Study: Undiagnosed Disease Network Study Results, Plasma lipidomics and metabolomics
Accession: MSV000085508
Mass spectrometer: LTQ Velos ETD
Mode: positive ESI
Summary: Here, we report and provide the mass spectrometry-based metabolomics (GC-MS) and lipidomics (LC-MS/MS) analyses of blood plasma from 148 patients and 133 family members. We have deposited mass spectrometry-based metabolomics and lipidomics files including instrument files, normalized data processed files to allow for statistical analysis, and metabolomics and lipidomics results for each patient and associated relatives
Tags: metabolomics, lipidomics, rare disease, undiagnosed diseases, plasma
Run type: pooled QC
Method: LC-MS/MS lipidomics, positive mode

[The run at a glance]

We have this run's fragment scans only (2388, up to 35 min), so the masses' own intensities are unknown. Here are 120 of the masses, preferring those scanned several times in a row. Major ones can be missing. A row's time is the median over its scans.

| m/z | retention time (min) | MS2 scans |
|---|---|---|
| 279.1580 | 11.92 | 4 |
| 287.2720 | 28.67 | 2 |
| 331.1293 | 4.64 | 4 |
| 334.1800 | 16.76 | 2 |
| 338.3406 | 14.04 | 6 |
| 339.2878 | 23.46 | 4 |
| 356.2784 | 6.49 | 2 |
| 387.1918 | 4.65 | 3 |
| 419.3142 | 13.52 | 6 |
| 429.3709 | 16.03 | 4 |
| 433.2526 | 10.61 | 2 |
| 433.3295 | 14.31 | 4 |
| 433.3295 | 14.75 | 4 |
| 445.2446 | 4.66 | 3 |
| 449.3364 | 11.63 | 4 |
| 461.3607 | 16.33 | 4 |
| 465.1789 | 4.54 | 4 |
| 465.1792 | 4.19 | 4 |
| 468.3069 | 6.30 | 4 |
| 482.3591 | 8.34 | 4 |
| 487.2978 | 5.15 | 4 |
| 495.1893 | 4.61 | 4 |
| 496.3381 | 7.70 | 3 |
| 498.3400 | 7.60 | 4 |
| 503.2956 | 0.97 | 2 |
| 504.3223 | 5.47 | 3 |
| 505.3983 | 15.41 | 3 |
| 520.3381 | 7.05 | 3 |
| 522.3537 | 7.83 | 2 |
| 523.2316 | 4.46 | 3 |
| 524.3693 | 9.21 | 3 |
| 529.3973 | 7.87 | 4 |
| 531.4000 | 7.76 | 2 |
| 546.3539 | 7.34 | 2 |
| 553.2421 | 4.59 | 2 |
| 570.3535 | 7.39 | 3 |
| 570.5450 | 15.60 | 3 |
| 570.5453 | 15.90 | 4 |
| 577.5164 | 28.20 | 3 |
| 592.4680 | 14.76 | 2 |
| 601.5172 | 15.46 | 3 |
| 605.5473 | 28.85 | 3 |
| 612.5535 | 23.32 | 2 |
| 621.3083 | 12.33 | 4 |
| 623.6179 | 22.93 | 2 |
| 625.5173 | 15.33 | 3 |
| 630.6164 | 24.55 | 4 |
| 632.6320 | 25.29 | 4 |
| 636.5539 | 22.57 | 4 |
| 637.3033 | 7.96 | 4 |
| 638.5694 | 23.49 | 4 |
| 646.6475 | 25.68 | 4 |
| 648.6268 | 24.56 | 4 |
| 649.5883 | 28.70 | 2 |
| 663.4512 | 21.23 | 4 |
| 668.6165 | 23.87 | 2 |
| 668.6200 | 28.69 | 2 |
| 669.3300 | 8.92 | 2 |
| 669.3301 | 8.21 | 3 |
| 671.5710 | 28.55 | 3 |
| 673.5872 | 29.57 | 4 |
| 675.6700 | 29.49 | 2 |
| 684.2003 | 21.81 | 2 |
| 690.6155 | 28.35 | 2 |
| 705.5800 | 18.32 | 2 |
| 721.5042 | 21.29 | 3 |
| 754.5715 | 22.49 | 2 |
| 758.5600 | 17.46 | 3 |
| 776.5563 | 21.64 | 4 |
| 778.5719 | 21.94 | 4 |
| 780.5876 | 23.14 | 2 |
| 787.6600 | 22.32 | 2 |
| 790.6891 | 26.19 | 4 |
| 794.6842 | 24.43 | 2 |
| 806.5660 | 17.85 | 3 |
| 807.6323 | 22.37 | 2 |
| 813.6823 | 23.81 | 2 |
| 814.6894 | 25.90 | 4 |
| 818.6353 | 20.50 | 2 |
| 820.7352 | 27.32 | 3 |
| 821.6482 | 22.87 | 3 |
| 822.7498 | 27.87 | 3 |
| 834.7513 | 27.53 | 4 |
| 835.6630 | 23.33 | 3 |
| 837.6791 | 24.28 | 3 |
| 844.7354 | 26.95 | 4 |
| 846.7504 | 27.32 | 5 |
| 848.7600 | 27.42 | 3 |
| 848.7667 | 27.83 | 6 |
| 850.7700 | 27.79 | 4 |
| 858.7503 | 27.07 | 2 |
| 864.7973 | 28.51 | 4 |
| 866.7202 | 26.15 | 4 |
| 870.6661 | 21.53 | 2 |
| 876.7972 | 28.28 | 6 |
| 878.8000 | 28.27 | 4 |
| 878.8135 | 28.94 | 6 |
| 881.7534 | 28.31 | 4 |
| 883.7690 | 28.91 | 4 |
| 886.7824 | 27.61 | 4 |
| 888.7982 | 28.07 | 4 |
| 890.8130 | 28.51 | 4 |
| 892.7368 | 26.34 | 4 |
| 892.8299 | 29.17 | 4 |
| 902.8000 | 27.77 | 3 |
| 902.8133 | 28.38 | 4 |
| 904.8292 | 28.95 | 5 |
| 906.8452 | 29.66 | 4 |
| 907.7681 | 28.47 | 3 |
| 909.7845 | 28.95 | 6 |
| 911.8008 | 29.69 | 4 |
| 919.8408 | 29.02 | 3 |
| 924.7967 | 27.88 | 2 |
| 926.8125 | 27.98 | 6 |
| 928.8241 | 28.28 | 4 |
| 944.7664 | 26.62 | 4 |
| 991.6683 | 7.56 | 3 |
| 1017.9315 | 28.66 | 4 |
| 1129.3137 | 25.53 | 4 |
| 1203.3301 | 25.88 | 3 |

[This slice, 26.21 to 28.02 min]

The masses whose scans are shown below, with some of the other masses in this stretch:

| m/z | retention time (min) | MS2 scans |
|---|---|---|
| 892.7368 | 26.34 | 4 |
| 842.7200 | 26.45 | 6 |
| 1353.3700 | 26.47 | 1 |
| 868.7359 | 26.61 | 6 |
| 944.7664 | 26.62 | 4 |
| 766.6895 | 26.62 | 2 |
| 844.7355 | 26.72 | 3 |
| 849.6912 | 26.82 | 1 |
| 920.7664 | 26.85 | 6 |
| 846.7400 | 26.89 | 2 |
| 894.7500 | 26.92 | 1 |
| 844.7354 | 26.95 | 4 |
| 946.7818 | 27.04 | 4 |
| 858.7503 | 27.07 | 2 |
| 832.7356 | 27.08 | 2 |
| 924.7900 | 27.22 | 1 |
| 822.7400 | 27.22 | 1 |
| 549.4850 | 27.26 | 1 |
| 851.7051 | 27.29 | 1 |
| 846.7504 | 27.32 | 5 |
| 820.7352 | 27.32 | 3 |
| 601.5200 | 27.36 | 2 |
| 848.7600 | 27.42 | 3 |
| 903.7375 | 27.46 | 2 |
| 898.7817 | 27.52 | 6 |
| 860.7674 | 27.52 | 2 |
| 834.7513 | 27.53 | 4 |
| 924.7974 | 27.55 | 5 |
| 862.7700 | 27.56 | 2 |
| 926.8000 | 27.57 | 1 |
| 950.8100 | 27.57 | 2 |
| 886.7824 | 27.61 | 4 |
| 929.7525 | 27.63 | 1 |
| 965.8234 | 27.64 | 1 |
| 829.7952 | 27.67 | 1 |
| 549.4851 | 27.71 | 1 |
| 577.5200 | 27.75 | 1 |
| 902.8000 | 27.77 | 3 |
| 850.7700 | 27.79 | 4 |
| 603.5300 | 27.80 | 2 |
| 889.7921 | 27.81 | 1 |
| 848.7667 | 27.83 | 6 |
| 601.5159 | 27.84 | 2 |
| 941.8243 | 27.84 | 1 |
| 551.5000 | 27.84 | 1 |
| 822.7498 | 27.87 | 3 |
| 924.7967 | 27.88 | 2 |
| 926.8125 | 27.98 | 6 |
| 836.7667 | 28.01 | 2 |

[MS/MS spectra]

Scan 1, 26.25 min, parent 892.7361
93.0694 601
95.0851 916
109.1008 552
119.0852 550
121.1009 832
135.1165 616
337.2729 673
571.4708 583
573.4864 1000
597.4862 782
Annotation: Lipid: TG 54:8 (C57H94O6, [M+NH4]+).
Peak formulas, by exact mass:
  93.0694 = C7H9+
  95.0851 = C7H11+
  109.1008 = C8H13+
  119.0852 = C9H11+
  121.1009 = C9H13+
  135.1165 = C10H15+
  337.2729 = C21H37O3+
  571.4708 = C37H63O4+
  573.4864 = C37H65O4+
  597.4862 = C39H65O4+

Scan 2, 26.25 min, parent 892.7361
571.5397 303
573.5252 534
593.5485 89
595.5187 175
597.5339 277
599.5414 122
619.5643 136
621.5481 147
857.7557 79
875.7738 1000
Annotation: Ion formula probably C57H98NO6+.

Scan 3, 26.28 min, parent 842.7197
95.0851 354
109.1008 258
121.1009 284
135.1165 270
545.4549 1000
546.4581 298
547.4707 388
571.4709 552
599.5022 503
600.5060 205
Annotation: [M+NH4]+ of TG 50:5, C53H92O6 (rule-based lipid annotation).
Peak formulas, by exact mass:
  95.0851 = C7H11+
  109.1008 = C8H13+
  121.1009 = C9H13+
  135.1165 = C10H15+
  545.4549 = C35H61O4+
  547.4707 = C35H63O4+
  571.4709 = C37H63O4+
  599.5022 = C39H67O4+

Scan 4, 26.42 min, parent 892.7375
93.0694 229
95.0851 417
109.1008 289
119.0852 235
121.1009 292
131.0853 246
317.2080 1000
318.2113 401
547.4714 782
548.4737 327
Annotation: Lipid: TG 54:8 (C57H94O6, [M+NH4]+).
Peak formulas, by exact mass:
  93.0694 = C7H9+
  95.0851 = C7H11+
  109.1008 = C8H13+
  119.0852 = C9H11+
  121.1009 = C9H13+
  131.0853 = C10H11+
  547.4714 = C35H63O4+

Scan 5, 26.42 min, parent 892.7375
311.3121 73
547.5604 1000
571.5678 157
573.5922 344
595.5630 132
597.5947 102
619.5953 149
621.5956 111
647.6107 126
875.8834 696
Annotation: Ion formula probably C57H98NO6+. This scan alone may not settle the call.

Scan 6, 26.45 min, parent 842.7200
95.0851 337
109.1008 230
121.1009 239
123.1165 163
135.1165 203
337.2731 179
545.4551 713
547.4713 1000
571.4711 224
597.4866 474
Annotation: [M+NH4]+ of TG 50:5, C53H92O6 (rule-based lipid annotation).
Peak formulas, by exact mass:
  95.0851 = C7H11+
  109.1008 = C8H13+
  121.1009 = C9H13+
  123.1165 = C9H15+
  135.1165 = C10H15+
  337.2731 = C21H37O3+
  545.4551 = C35H61O4+
  547.4713 = C35H63O4+
  571.4711 = C37H63O4+
  597.4866 = C39H65O4+

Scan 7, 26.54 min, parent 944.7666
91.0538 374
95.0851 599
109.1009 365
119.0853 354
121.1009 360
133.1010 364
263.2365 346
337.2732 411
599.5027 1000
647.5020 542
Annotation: Lipid: TG 58:10 (C61H98O6, [M+NH4]+).
Peak formulas, by exact mass:
  91.0538 = C7H7+
  95.0851 = C7H11+
  109.1009 = C8H13+
  119.0853 = C9H11+
  121.1009 = C9H13+
  133.1010 = C10H13+
  263.2365 = C18H31O+
  337.2732 = C21H37O3+
  599.5027 = C39H67O4+
  647.5020 = C43H67O4+

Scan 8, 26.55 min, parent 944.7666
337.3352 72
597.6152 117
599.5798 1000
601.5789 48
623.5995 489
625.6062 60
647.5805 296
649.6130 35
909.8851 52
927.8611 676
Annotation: Ion formula probably C61H102NO6+.

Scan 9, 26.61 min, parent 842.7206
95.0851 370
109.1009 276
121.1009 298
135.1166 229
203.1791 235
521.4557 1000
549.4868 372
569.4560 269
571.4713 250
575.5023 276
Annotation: Level 3: TG 50:5 | C53H92O6 | [M+NH4]+.
Peak formulas, by exact mass:
  95.0851 = C7H11+
  109.1009 = C8H13+
  121.1009 = C9H13+
  135.1166 = C10H15+
  203.1791 = C15H23+
  521.4557 = C33H61O4+
  549.4868 = C35H65O4+
  569.4560 = C37H61O4+
  571.4713 = C37H63O4+
  575.5023 = C37H67O4+

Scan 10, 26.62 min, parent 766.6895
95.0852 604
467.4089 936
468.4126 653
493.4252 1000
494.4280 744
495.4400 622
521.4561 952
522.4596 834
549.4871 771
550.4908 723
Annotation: triacylglycerol; TG 44:1; C47H88O6; [M+NH4]+. Sum composition; the individual chains are not resolved.
Peak formulas, by exact mass:
  95.0852 = C7H11+
  467.4089 = C29H55O4+
  493.4252 = C31H57O4+
  495.4400 = C31H59O4+
  521.4561 = C33H61O4+
  549.4871 = C35H65O4+

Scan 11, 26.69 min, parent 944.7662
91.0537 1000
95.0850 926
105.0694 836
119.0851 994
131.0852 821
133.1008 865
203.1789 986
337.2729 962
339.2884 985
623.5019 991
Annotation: triacylglycerol; TG 58:10; C61H98O6; [M+NH4]+.
Peak formulas, by exact mass:
  91.0537 = C7H7+
  95.0850 = C7H11+
  105.0694 = C8H9+
  119.0851 = C9H11+
  131.0852 = C10H11+
  133.1008 = C10H13+
  203.1789 = C15H23+
  337.2729 = C21H37O3+
  339.2884 = C21H39O3+
  623.5019 = C41H67O4+

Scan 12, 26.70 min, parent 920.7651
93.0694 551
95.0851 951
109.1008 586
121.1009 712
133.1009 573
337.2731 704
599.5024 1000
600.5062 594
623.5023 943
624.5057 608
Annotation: [M+NH4]+ of TG 56:8, C59H98O6 (rule-based lipid annotation). Only the total of carbons and double bonds is known.
Peak formulas, by exact mass:
  93.0694 = C7H9+
  95.0851 = C7H11+
  109.1008 = C8H13+
  121.1009 = C9H13+
  133.1009 = C10H13+
  337.2731 = C21H37O3+
  599.5024 = C39H67O4+
  623.5023 = C41H67O4+

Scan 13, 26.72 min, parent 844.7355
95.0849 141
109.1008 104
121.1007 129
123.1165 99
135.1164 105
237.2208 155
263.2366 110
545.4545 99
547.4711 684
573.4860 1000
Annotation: [M+NH4]+ of TG 50:4, C53H94O6 (rule-based lipid annotation).
Peak formulas, by exact mass:
  95.0849 = C7H11+
  109.1008 = C8H13+
  121.1007 = C9H13+
  123.1165 = C9H15+
  135.1164 = C10H15+
  237.2208 = C16H29O+
  263.2366 = C18H31O+
  545.4545 = C35H61O4+
  547.4711 = C35H63O4+
  573.4860 = C37H65O4+

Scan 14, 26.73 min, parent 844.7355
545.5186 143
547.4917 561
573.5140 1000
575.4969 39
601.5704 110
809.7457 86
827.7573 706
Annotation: Ion formula probably C53H98NO6+.

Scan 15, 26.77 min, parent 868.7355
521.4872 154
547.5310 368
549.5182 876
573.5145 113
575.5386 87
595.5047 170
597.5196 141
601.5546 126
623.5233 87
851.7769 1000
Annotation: Ion formula probably C55H98NO6+. Much of the strong signal is not assigned to this ion.

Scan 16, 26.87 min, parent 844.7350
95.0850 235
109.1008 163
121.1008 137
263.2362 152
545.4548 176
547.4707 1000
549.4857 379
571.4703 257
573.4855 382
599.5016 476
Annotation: Lipid: TG 50:4 (C53H94O6, [M+NH4]+). Only the total of carbons and double bonds is known.
Peak formulas, by exact mass:
  95.0850 = C7H11+
  109.1008 = C8H13+
  121.1008 = C9H13+
  263.2362 = C18H31O+
  545.4548 = C35H61O4+
  547.4707 = C35H63O4+
  549.4857 = C35H65O4+
  571.4703 = C37H63O4+
  573.4855 = C37H65O4+
  599.5016 = C39H67O4+

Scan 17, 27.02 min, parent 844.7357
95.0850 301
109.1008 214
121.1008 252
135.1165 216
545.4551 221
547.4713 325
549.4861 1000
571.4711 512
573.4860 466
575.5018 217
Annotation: [M+NH4]+ of TG 50:4, C53H94O6 (rule-based lipid annotation).
Peak formulas, by exact mass:
  95.0850 = C7H11+
  109.1008 = C8H13+
  121.1008 = C9H13+
  135.1165 = C10H15+
  545.4551 = C35H61O4+
  547.4713 = C35H63O4+
  549.4861 = C35H65O4+
  571.4711 = C37H63O4+
  573.4860 = C37H65O4+
  575.5018 = C37H67O4+

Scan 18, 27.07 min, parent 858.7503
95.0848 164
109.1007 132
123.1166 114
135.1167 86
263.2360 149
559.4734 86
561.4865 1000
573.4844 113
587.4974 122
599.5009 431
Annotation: [M+NH4]+ of TG 51:4, C54H96O6 (rule-based lipid annotation).
Peak formulas, by exact mass:
  95.0848 = C7H11+
  109.1007 = C8H13+
  123.1166 = C9H15+
  135.1167 = C10H15+
  263.2360 = C18H31O+
  561.4865 = C36H65O4+
  573.4844 = C37H65O4+
  599.5009 = C39H67O4+

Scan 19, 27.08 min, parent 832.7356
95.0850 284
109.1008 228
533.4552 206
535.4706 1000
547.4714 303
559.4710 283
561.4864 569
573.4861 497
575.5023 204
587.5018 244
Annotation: Lipid: TG 49:3 (C52H94O6, [M+NH4]+).
Peak formulas, by exact mass:
  95.0850 = C7H11+
  109.1008 = C8H13+
  533.4552 = C34H61O4+
  535.4706 = C34H63O4+
  547.4714 = C35H63O4+
  559.4710 = C36H63O4+
  561.4864 = C36H65O4+
  573.4861 = C37H65O4+
  575.5023 = C37H67O4+
  587.5018 = C38H67O4+

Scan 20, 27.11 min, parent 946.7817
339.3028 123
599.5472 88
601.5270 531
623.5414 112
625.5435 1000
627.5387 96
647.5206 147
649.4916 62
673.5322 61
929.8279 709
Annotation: The ion is C61H104NO6+. (p = 0.91). Likely class: Glycerolipids.
Peak formulas, by exact mass:
  339.3028 = C25H39+
  623.5414 = C45H69N+•
  625.5435 = C41H71NO3+•
  647.5206 = C40H71O6+

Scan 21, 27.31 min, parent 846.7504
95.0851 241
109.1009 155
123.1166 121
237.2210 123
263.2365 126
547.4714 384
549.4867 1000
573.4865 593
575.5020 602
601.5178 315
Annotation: triacylglycerol; TG 50:3; C53H96O6; [M+NH4]+.
Peak formulas, by exact mass:
  95.0851 = C7H11+
  109.1009 = C8H13+
  123.1166 = C9H15+
  237.2210 = C16H29O+
  263.2365 = C18H31O+
  547.4714 = C35H63O4+
  549.4867 = C35H65O4+
  573.4865 = C37H65O4+
  575.5020 = C37H67O4+
  601.5178 = C39H69O4+

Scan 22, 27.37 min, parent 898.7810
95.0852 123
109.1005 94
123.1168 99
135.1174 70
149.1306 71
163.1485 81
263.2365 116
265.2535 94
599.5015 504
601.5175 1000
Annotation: [M+NH4]+ of TG 54:5, C57H100O6 (rule-based lipid annotation).
Peak formulas, by exact mass:
  95.0852 = C7H11+
  109.1005 = C8H13+
  123.1168 = C9H15+
  135.1174 = C10H15+
  163.1485 = C12H19+
  263.2365 = C18H31O+
  599.5015 = C39H67O4+
  601.5175 = C39H69O4+

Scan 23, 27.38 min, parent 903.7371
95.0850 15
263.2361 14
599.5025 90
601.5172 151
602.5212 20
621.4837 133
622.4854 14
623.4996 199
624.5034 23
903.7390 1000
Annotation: Elutes with scan 22, and the two masses fit one molecule, C57H100O6, as [M+NH4]+ there and [M+Na]+ here. The ion is then C57H100NaO6+.
Peak formulas, by exact mass:
  95.0850 = C7H11+
  263.2361 = C18H31O+
  599.5025 = C39H67O4+
  903.7390 = precursor

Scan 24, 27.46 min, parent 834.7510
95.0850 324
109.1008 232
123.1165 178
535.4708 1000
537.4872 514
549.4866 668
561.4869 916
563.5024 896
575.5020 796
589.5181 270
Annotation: Lipid: TG 49:2 (C52H96O6, [M+NH4]+).
Peak formulas, by exact mass:
  95.0850 = C7H11+
  109.1008 = C8H13+
  123.1165 = C9H15+
  535.4708 = C34H63O4+
  537.4872 = C34H65O4+
  549.4866 = C35H65O4+
  561.4869 = C36H65O4+
  563.5024 = C36H67O4+
  575.5020 = C37H67O4+
  589.5181 = C38H69O4+

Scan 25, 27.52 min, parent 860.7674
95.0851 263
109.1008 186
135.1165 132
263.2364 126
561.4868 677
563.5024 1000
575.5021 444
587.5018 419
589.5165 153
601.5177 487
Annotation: Level 3: TG 51:3 | C54H98O6 | [M+NH4]+.
Peak formulas, by exact mass:
  95.0851 = C7H11+
  109.1008 = C8H13+
  135.1165 = C10H15+
  263.2364 = C18H31O+
  561.4868 = C36H65O4+
  563.5024 = C36H67O4+
  575.5021 = C37H67O4+
  587.5018 = C38H67O4+
  589.5165 = C38H69O4+
  601.5177 = C39H69O4+

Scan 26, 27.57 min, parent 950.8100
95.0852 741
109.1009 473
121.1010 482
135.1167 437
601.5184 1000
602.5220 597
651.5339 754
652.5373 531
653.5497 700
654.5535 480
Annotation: triacylglycerol; TG 58:7; C61H104O6; [M+NH4]+.
Peak formulas, by exact mass:
  95.0852 = C7H11+
  109.1009 = C8H13+
  121.1010 = C9H13+
  135.1167 = C10H15+
  601.5184 = C39H69O4+
  651.5339 = C43H71O4+
  653.5497 = C43H73O4+

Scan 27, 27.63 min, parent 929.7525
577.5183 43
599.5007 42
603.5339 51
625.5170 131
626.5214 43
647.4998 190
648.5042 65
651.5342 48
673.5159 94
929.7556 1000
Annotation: Likely formula C59H102O6 ([M+Na]+, ion C59H102NaO6+). (p = 0.96). Likely class: Glycerolipids.
Peak formulas, by exact mass:
  577.5183 = C37H69O4+
  603.5339 = C39H71O4+
  651.5342 = C43H71O4+
  673.5159 = C43H70NaO4+
  929.7556 = precursor

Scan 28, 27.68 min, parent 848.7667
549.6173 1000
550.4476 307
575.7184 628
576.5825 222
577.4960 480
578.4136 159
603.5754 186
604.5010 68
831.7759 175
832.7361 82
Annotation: The ion is C53H102NO6+. This scan alone may not settle the call.

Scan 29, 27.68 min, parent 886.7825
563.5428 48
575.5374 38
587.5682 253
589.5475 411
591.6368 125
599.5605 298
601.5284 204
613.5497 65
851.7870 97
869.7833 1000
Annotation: Ion formula probably C56H104NO6+. (p = 0.77).
Peak formulas, by exact mass:
  599.5605 = C37H75O5+
  869.7833 = C56H103NO5+•

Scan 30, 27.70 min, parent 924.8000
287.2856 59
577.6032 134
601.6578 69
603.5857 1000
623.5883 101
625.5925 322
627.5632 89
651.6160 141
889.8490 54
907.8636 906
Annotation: Ion formula probably C59H106NO6+. This scan alone may not settle the call.

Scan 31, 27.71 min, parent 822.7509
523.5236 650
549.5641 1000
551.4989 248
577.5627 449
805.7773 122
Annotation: The ion is C51H100NO6+. This scan alone may not settle the call.

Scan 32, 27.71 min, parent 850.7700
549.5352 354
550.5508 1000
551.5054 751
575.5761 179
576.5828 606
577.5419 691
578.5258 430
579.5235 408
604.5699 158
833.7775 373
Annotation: Ion formula probably C53H102NO6+. What was isolated is the M+2 isotope of that ion.

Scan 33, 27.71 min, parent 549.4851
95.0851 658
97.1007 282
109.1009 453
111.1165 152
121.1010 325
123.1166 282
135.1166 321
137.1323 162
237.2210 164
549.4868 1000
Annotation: The ion is C35H65O4+. (p = 0.99). Likely class: Glycerolipids.
Peak formulas, by exact mass:
  95.0851 = C7H11+
  97.1007 = C7H13+
  109.1009 = C8H13+
  111.1165 = C8H15+
  121.1010 = C9H13+
  123.1166 = C9H15+
  135.1166 = C10H15+
  137.1323 = C10H17+
  237.2210 = C16H29O+
  549.4868 = precursor

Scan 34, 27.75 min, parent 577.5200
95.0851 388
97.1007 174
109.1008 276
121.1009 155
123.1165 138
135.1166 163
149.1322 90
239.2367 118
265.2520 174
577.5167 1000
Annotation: Likely formula C37H70O5 ([M+H-H2O]+, ion C37H69O4+). (p = 0.95).
Peak formulas, by exact mass:
  95.0851 = C7H11+
  97.1007 = C7H13+
  109.1008 = C8H13+
  121.1009 = C9H13+
  123.1165 = C9H15+
  135.1166 = C10H15+
  149.1322 = C11H17+
  239.2367 = C16H31O+
  265.2520 = C18H33O+
  577.5167 = precursor

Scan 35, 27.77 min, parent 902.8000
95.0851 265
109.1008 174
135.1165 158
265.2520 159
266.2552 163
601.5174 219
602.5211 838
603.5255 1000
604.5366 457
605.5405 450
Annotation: By mass alone: 135.1165 C10H15+, 109.1008 C8H13+, 95.0851 C7H11+.

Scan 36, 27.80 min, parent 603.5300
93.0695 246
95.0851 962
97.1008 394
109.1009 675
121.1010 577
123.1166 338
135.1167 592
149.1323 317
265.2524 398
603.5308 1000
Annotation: The ion is C39H71O4+. (p = 1.00).
Peak formulas, by exact mass:
  93.0695 = C7H9+
  95.0851 = C7H11+
  97.1008 = C7H13+
  109.1009 = C8H13+
  121.1010 = C9H13+
  123.1166 = C9H15+
  135.1167 = C10H15+
  149.1323 = C11H17+
  265.2524 = C18H33O+
  603.5308 = precursor

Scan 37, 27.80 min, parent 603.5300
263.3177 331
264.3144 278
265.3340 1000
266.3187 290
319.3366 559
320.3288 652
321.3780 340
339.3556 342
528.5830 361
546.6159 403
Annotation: The ion is C39H71O4+. This scan alone may not settle the call.

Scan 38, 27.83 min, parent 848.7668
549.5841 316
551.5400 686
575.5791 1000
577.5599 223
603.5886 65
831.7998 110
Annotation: The ion is C53H102NO6+. This scan alone may not settle the call.

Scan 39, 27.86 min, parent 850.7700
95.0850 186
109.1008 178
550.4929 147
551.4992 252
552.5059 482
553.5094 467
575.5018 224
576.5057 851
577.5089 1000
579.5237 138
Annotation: Ion formula probably C53H102NO6+. What was isolated is the M+2 isotope of that ion.

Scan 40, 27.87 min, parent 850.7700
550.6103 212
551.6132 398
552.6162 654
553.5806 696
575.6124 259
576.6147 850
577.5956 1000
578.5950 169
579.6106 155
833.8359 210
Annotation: Ion formula probably C53H102NO6+. What was isolated is the M+2 isotope of that ion.

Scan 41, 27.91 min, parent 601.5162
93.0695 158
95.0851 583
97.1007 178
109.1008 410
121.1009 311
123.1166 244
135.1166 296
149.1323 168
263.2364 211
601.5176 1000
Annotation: Ion formula probably C39H69O4+. (p = 0.85).
Peak formulas, by exact mass:
  93.0695 = C7H9+
  95.0851 = C7H11+
  97.1007 = C7H13+
  109.1008 = C8H13+
  121.1009 = C9H13+
  123.1166 = C9H15+
  135.1166 = C10H15+
  149.1323 = C11H17+
  263.2364 = C18H31O+
  601.5176 = precursor

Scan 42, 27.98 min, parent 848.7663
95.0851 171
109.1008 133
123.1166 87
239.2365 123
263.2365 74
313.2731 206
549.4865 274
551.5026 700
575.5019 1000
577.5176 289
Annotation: Lipid: TG 50:2 (C53H98O6, [M+NH4]+).
Peak formulas, by exact mass:
  95.0851 = C7H11+
  109.1008 = C8H13+
  123.1166 = C9H15+
  239.2365 = C16H31O+
  263.2365 = C18H31O+
  313.2731 = C19H37O3+
  549.4865 = C35H65O4+
  551.5026 = C35H67O4+
  575.5019 = C37H67O4+
  577.5176 = C37H69O4+

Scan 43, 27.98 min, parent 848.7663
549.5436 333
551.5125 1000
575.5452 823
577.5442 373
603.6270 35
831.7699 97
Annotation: The ion is C53H102NO6+. This scan alone may not settle the call.

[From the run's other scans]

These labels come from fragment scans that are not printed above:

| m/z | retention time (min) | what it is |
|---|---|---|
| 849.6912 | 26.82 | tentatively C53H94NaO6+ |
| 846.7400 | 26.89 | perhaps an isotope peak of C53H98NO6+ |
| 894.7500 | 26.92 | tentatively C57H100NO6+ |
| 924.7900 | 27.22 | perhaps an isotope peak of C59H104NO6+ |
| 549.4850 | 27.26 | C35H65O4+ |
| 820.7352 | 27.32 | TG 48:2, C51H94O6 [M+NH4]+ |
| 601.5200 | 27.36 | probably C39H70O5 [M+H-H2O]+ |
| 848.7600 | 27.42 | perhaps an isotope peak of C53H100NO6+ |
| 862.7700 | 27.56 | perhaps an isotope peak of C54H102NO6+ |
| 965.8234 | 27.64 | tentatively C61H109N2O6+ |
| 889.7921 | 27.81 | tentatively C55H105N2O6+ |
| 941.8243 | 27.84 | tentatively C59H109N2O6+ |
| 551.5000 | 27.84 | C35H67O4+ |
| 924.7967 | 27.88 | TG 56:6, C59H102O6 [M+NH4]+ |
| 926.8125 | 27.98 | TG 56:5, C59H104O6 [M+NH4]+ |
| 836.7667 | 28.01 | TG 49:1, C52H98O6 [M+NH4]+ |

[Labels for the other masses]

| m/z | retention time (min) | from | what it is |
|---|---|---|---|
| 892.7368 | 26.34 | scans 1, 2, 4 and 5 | TG 54:8, C57H94O6 [M+NH4]+ |
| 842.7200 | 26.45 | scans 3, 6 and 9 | TG 50:5, C53H92O6 [M+NH4]+ |
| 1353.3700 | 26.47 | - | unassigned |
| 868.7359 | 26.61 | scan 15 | tentatively C55H98NO6+ (the spectrum may be mixed) |
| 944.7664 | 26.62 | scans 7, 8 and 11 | TG 58:10, C61H98O6 [M+NH4]+ |
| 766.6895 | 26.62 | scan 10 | TG 44:1, C47H88O6 [M+NH4]+ |
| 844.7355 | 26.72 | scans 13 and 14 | TG 50:4, C53H94O6 [M+NH4]+ |
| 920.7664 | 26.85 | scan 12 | TG 56:8, C59H98O6 [M+NH4]+ |
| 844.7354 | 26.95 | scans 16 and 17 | TG 50:4, C53H94O6 [M+NH4]+ |
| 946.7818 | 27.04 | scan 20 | C61H104NO6+ |
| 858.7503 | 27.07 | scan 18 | TG 51:4, C54H96O6 [M+NH4]+ |
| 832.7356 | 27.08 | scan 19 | TG 49:3, C52H94O6 [M+NH4]+ |
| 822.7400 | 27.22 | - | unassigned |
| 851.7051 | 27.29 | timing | probably [M+Na]+ of the molecule that gives 846.7504 (TG 50:3) |
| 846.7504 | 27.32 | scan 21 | TG 50:3, C53H96O6 [M+NH4]+ |
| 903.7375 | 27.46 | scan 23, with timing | probably [M+Na]+ of the molecule that gives 898.7817 (TG 54:5) |
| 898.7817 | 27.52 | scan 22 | TG 54:5, C57H100O6 [M+NH4]+ |
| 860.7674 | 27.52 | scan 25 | TG 51:3, C54H98O6 [M+NH4]+ |
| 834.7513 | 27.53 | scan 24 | TG 49:2, C52H96O6 [M+NH4]+ |
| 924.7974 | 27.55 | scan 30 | tentatively C59H106NO6+ |
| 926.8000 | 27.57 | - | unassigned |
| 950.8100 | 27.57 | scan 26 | TG 58:7, C61H104O6 [M+NH4]+ |
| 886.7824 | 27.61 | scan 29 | tentatively C56H104NO6+ |
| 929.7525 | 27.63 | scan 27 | probably C59H102O6 [M+Na]+ |
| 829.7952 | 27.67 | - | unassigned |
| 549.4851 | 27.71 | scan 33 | C35H65O4+ |
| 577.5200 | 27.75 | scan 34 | probably C37H70O5 [M+H-H2O]+ |
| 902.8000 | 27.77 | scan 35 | unassigned |
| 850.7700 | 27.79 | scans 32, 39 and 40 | perhaps an isotope peak of C53H102NO6+ |
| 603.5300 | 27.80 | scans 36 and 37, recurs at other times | C39H71O4+ (perhaps background, or a peak's tail) |
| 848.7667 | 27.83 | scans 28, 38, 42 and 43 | TG 50:2, C53H98O6 [M+NH4]+ |
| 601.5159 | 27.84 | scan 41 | tentatively C39H69O4+ |
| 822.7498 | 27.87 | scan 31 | probably C51H100NO6+ |

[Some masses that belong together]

- At 27.32 min, 2 masses probably come from one molecule, TG 50:3 (C53H96O6): 846.7504 [M+NH4]+ and 851.7051 [M+Na]+.
- At 27.52 min, 2 masses probably come from one molecule, TG 54:5 (C57H100O6): 898.7817 [M+NH4]+ and 903.7375 [M+Na]+.